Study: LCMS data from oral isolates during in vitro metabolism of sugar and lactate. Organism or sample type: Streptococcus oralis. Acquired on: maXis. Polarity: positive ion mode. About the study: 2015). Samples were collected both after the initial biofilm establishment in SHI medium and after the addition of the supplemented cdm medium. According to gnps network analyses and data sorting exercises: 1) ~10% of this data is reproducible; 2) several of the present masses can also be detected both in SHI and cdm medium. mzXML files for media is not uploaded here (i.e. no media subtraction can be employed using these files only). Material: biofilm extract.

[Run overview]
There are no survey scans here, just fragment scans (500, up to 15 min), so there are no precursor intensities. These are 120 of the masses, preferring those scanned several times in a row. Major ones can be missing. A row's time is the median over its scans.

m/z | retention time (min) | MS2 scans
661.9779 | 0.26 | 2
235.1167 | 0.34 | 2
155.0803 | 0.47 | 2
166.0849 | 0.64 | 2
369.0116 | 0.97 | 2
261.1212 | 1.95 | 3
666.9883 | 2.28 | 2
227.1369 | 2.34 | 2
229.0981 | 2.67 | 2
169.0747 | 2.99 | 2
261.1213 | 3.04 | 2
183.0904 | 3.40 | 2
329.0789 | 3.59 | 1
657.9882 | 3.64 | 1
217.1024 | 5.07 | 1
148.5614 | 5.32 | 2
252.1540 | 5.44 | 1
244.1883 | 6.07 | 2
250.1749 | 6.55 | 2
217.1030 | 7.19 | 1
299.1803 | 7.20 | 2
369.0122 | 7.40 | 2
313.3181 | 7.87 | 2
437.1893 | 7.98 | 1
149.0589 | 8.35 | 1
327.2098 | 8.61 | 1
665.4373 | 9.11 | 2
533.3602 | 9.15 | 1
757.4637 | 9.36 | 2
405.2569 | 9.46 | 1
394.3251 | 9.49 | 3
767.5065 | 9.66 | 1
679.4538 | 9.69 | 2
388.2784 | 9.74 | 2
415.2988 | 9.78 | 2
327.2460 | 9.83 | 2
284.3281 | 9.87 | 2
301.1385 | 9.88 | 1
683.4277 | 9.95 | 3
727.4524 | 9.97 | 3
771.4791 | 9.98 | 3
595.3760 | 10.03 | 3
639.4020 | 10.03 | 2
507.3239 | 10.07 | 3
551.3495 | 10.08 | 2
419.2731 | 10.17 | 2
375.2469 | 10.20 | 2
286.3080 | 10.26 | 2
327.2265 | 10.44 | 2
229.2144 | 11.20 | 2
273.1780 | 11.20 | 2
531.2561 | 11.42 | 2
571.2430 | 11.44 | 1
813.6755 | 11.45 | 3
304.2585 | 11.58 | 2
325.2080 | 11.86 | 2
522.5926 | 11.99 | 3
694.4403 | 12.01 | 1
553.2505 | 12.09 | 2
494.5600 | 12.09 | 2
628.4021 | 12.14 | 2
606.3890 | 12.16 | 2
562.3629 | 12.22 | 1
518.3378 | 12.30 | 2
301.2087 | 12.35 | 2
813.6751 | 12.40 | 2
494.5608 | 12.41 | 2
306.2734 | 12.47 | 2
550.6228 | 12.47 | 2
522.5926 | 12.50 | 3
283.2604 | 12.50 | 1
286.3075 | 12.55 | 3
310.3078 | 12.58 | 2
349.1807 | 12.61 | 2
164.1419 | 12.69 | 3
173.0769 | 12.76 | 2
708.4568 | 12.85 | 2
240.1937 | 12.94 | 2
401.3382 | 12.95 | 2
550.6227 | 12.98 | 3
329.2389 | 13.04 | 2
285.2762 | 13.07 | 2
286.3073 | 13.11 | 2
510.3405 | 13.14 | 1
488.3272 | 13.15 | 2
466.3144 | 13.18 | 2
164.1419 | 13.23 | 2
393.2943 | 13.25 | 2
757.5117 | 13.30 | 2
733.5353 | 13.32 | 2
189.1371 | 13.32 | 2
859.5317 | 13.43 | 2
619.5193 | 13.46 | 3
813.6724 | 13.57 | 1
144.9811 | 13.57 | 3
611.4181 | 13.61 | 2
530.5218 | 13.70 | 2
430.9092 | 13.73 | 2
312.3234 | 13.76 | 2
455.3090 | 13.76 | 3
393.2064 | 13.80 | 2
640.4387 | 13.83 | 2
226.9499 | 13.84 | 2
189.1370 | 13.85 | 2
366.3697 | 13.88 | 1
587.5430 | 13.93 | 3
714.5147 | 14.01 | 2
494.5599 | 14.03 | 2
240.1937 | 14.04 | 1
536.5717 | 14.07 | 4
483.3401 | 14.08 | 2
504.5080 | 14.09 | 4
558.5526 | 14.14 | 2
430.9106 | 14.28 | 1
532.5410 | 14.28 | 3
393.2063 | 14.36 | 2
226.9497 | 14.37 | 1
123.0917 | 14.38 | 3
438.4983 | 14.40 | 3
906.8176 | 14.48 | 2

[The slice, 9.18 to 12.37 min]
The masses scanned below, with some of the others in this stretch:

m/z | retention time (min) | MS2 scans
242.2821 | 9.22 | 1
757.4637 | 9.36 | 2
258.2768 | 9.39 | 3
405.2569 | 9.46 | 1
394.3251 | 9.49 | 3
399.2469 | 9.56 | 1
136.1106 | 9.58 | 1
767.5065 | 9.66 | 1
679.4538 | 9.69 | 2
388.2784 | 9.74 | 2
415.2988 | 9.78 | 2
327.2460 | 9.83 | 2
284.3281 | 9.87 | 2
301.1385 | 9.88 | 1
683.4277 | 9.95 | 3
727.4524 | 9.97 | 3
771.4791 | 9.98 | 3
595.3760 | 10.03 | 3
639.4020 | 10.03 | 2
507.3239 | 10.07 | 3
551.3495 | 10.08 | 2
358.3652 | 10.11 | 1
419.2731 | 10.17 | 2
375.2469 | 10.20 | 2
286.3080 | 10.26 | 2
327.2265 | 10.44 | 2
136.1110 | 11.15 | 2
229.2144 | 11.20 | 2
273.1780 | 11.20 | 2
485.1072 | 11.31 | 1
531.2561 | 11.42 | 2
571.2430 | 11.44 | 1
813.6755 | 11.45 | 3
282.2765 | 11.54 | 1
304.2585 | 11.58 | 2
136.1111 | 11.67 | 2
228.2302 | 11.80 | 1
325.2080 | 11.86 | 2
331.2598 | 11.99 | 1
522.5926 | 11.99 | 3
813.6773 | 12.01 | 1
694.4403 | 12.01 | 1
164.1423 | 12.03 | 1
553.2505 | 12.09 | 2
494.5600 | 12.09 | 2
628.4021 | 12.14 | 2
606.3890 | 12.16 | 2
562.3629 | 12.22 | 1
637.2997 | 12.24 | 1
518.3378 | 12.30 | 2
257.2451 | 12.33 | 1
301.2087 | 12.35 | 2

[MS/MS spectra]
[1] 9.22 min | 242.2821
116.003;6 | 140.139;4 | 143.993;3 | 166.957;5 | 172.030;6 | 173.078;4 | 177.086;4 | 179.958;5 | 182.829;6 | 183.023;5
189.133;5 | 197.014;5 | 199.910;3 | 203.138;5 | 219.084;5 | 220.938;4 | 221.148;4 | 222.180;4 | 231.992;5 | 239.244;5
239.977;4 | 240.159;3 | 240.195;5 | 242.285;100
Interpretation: Tentative composition C16H36N+. This scan alone may not settle the call.

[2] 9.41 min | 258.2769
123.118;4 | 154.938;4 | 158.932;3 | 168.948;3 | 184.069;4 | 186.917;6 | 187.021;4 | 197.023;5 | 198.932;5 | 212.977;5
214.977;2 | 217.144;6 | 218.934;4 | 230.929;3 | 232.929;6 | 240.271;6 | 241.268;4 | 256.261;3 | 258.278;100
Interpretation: Tentative composition C16H36NO+. This scan alone may not settle the call.

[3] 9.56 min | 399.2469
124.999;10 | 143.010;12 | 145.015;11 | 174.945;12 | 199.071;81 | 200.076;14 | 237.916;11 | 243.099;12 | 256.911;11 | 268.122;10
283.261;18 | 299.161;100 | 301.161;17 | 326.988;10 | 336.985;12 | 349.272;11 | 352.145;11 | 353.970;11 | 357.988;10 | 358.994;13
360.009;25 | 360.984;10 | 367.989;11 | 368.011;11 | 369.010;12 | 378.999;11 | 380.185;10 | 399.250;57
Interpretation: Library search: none. Formula: undetermined.

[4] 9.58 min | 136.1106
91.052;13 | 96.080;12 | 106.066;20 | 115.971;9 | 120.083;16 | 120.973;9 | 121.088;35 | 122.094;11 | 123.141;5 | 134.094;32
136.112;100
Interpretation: Composition C9H14N+; not identified further.

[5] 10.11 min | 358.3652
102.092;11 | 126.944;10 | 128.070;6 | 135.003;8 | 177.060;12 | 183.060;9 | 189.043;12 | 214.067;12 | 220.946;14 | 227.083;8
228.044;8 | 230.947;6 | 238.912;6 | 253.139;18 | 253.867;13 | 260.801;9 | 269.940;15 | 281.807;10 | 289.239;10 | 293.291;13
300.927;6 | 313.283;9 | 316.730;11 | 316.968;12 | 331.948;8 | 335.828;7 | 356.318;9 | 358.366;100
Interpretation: Tentative composition C22H48NO2+. This scan alone may not settle the call. Much of the strong signal is not assigned to this ion.

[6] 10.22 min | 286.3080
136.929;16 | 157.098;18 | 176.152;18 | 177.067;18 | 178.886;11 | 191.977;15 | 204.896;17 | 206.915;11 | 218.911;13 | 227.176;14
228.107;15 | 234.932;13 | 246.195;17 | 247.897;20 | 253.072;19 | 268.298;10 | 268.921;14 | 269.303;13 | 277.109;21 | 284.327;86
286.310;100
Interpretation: Tentative composition C18H40NO+. This scan alone may not settle the call. Much of the strong signal is not assigned to this ion.

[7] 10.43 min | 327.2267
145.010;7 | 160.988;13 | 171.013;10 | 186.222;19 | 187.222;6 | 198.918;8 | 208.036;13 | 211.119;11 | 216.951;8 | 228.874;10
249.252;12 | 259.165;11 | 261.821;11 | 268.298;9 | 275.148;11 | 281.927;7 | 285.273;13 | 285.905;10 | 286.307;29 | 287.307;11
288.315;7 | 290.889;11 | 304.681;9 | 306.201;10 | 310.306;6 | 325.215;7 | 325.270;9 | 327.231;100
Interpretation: Composition C20H32NaO2+; not identified further. Another ion of the same compound would help confirm this. Much of the strong signal is not assigned to this ion.

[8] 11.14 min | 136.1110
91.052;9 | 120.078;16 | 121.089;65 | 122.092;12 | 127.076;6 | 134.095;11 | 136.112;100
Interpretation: Composition C9H14N+; not identified further.
Fragment ions: 136.112: precursor; 91.052: C7H7+ (loss of C2H7N)

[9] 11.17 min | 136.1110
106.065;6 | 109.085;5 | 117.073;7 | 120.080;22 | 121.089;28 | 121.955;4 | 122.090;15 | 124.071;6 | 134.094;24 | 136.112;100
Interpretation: Composition C9H14N+; not identified further. This scan alone may not settle the call.

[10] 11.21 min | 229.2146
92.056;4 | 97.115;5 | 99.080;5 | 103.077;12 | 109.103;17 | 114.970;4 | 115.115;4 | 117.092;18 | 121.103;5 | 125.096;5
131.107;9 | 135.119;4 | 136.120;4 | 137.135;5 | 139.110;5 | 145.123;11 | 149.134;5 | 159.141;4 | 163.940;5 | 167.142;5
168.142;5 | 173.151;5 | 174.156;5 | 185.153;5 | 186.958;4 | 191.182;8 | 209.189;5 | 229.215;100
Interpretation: Composition C14H29O2+; not identified further. This scan alone may not settle the call.

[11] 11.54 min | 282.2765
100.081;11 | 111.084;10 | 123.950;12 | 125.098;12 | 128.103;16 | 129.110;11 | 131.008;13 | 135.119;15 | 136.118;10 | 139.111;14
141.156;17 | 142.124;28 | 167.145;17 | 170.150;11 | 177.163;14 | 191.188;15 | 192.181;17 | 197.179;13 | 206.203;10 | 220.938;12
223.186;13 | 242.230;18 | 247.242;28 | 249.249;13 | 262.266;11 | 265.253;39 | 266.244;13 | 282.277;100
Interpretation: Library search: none. Formula: undetermined.

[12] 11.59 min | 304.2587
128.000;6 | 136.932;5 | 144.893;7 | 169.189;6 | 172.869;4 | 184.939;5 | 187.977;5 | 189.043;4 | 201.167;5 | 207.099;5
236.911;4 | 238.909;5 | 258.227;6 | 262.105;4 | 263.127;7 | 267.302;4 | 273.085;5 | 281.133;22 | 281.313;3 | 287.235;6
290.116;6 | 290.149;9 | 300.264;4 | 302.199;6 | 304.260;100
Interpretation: Tentative composition C18H35NNaO+. Another ion of the same compound would help confirm this.

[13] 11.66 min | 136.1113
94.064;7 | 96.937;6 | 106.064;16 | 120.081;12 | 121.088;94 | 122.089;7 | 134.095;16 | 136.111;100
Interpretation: Composition C9H14N+; not identified further.
Fragment ions: 136.111: precursor; 120.081: C8H10N+ (loss of CH4); 106.064: C7H8N+ (loss of C2H6); 94.064: C6H8N+ (loss of C3H6)

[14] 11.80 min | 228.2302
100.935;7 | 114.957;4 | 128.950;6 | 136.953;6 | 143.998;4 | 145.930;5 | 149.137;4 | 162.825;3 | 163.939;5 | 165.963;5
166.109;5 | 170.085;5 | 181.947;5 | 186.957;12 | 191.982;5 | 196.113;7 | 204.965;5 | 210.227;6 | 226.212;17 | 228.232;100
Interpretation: Tentative composition C14H30NO+. This scan alone may not settle the call.

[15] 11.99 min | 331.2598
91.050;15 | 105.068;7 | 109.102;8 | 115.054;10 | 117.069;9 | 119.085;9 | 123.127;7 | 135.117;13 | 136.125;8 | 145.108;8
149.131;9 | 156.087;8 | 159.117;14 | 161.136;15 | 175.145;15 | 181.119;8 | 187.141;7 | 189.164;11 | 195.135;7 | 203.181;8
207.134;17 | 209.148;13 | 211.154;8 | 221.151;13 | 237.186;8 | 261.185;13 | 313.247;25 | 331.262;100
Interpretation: Formula only (level 4): C17H34N2O4, [M+H]+.
Fragment ions: 331.262: precursor; 313.247: C17H33N2O3+ (loss of H2O); 237.186: C15H25O2+; 209.148: C8H21N2O4+ (loss of C9H14); 207.134: C8H19N2O4+ (loss of C9H16); 203.181: C15H23+; 195.135: C7H19N2O4+ (loss of C10H16); 189.164: C14H21+; 181.119: C6H17N2O4+ (loss of C11H18); 175.145: C8H19N2O2+ (loss of C9H16O2); 159.117: C12H15+; 149.131: C11H17+; 135.117: C10H15+; 119.085: C9H11+; 117.069: C9H9+; 115.054: C9H7+; 109.102: C8H13+; 105.068: C8H9+; 91.050: C2H7N2O2+

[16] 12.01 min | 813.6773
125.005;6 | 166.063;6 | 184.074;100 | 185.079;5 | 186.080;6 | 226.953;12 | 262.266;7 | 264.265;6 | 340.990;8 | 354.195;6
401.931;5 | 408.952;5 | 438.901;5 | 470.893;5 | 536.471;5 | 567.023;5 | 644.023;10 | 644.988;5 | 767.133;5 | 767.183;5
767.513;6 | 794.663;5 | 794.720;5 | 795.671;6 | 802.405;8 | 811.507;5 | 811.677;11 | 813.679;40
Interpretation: A weak lead: SM 42:2;O2, C47H93N2O6P, [M+H]+. This scan alone may not settle the call.
Fragment ions: 795.671: C47H92N2O5P+ (loss of H2O)

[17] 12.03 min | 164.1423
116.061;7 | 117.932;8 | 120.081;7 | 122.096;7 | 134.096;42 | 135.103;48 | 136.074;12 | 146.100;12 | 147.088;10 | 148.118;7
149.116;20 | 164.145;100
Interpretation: Likely formula C11H17N ([M+H]+, ion C11H18N+). This scan alone may not settle the call.
Fragment ions: 164.145: precursor; 134.096: C9H12N+ (loss of C2H6); 122.096: C8H12N+ (loss of C3H6); 120.081: C8H10N+ (loss of C3H8)

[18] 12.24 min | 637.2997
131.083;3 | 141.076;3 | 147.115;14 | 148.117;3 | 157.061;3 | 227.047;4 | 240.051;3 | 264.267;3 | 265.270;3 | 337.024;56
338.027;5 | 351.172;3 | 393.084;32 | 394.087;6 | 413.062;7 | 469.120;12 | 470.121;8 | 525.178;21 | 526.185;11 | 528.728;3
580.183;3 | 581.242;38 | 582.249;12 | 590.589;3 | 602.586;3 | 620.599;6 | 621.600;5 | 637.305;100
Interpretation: Likely formula C33H50O8P2 ([M+H]+, ion C33H51O8P2+).
Ranked candidates for C33H50O8P2 [M+H]+: CC(C)(C)c1ccc(OP2(=O)OCC3(CO2)COP(=O)(Oc2ccc(C(C)(C)C)cc2C(C)(C)C)OC3)c(C(C)(C)C)c1 (0.48); not listed (0.52)
Fragment ions: 637.305: precursor; 581.242: C29H43O8P2+ (loss of C4H8); 525.178: C25H35O8P2+ (loss of C8H16); 469.120: C21H27O8P2+ (loss of C12H24); 393.084: C15H23O8P2+; 157.061: C4H14O4P+; 147.115: C11H15+

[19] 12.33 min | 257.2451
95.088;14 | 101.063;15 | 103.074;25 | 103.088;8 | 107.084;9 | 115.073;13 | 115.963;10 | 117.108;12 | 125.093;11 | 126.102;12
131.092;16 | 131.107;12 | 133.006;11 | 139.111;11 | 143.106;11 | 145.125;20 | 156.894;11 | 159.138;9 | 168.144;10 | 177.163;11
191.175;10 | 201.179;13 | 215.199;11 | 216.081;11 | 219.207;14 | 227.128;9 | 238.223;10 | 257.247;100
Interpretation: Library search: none. Formula: undetermined. Losses from the precursor: C3H6 to 215.199.

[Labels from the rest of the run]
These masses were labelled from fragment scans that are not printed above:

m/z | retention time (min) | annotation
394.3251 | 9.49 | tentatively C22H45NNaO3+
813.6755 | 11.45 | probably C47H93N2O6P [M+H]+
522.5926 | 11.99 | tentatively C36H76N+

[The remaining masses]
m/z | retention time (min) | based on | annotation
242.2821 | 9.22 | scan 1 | tentatively C16H36N+
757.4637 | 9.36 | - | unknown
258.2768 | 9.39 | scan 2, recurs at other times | tentatively C16H36NO+ (perhaps background, or a peak's tail)
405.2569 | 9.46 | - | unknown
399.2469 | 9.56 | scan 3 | unknown
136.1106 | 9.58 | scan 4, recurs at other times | probably C9H14N+ (perhaps background, or a peak's tail)
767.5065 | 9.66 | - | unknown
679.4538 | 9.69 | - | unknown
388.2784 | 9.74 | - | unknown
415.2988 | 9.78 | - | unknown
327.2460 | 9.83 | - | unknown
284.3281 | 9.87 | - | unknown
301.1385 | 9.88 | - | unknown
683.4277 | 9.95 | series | likely an ethoxylated polymer, in a series 44.026 Da apart in neutral mass
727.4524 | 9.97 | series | likely an ethoxylated polymer, in a series 44.026 Da apart in neutral mass
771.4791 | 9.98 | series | likely an ethoxylated polymer, in a series 44.026 Da apart in neutral mass
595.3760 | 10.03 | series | likely an ethoxylated polymer, in a series 44.026 Da apart in neutral mass
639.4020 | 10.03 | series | likely an ethoxylated polymer, in a series 44.026 Da apart in neutral mass
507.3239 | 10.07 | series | likely an ethoxylated polymer, in a series 44.026 Da apart in neutral mass
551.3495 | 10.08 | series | likely an ethoxylated polymer, in a series 44.026 Da apart in neutral mass
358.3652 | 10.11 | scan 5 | tentatively C22H48NO2+ (the spectrum may be mixed)
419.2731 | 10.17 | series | likely an ethoxylated polymer, in a series 44.026 Da apart in neutral mass
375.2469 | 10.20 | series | likely an ethoxylated polymer, in a series 44.026 Da apart in neutral mass
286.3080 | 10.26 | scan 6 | tentatively C18H40NO+ (the spectrum may be mixed)
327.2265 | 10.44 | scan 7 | probably C20H32NaO2+ (the spectrum may be mixed)
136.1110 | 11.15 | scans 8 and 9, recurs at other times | C9H14N+ (perhaps background, or a peak's tail)
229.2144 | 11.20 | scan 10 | probably C14H29O2+
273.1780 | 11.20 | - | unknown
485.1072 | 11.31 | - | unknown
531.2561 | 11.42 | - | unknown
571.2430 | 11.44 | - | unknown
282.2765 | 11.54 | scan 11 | unknown
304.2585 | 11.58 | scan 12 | tentatively C18H35NNaO+
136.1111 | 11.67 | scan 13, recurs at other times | C9H14N+ (perhaps background, or a peak's tail)
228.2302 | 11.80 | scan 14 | tentatively C14H30NO+
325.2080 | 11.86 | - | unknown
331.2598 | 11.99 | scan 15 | probably C17H34N2O4 [M+H]+
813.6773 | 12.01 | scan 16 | tentatively SM 42:2;O2, C47H93N2O6P [M+H]+
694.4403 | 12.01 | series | likely an ethoxylated polymer, in a series 44.026 Da apart in neutral mass
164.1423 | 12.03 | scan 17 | probably C11H17N [M+H]+
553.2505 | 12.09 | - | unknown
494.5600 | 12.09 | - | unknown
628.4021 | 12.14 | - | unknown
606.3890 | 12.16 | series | likely an ethoxylated polymer, in a series 44.026 Da apart in neutral mass
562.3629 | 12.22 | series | likely an ethoxylated polymer, in a series 44.026 Da apart in neutral mass
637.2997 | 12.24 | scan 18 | probably C33H50O8P2 [M+H]+
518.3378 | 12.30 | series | likely an ethoxylated polymer, in a series 44.026 Da apart in neutral mass
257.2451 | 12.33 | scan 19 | unknown
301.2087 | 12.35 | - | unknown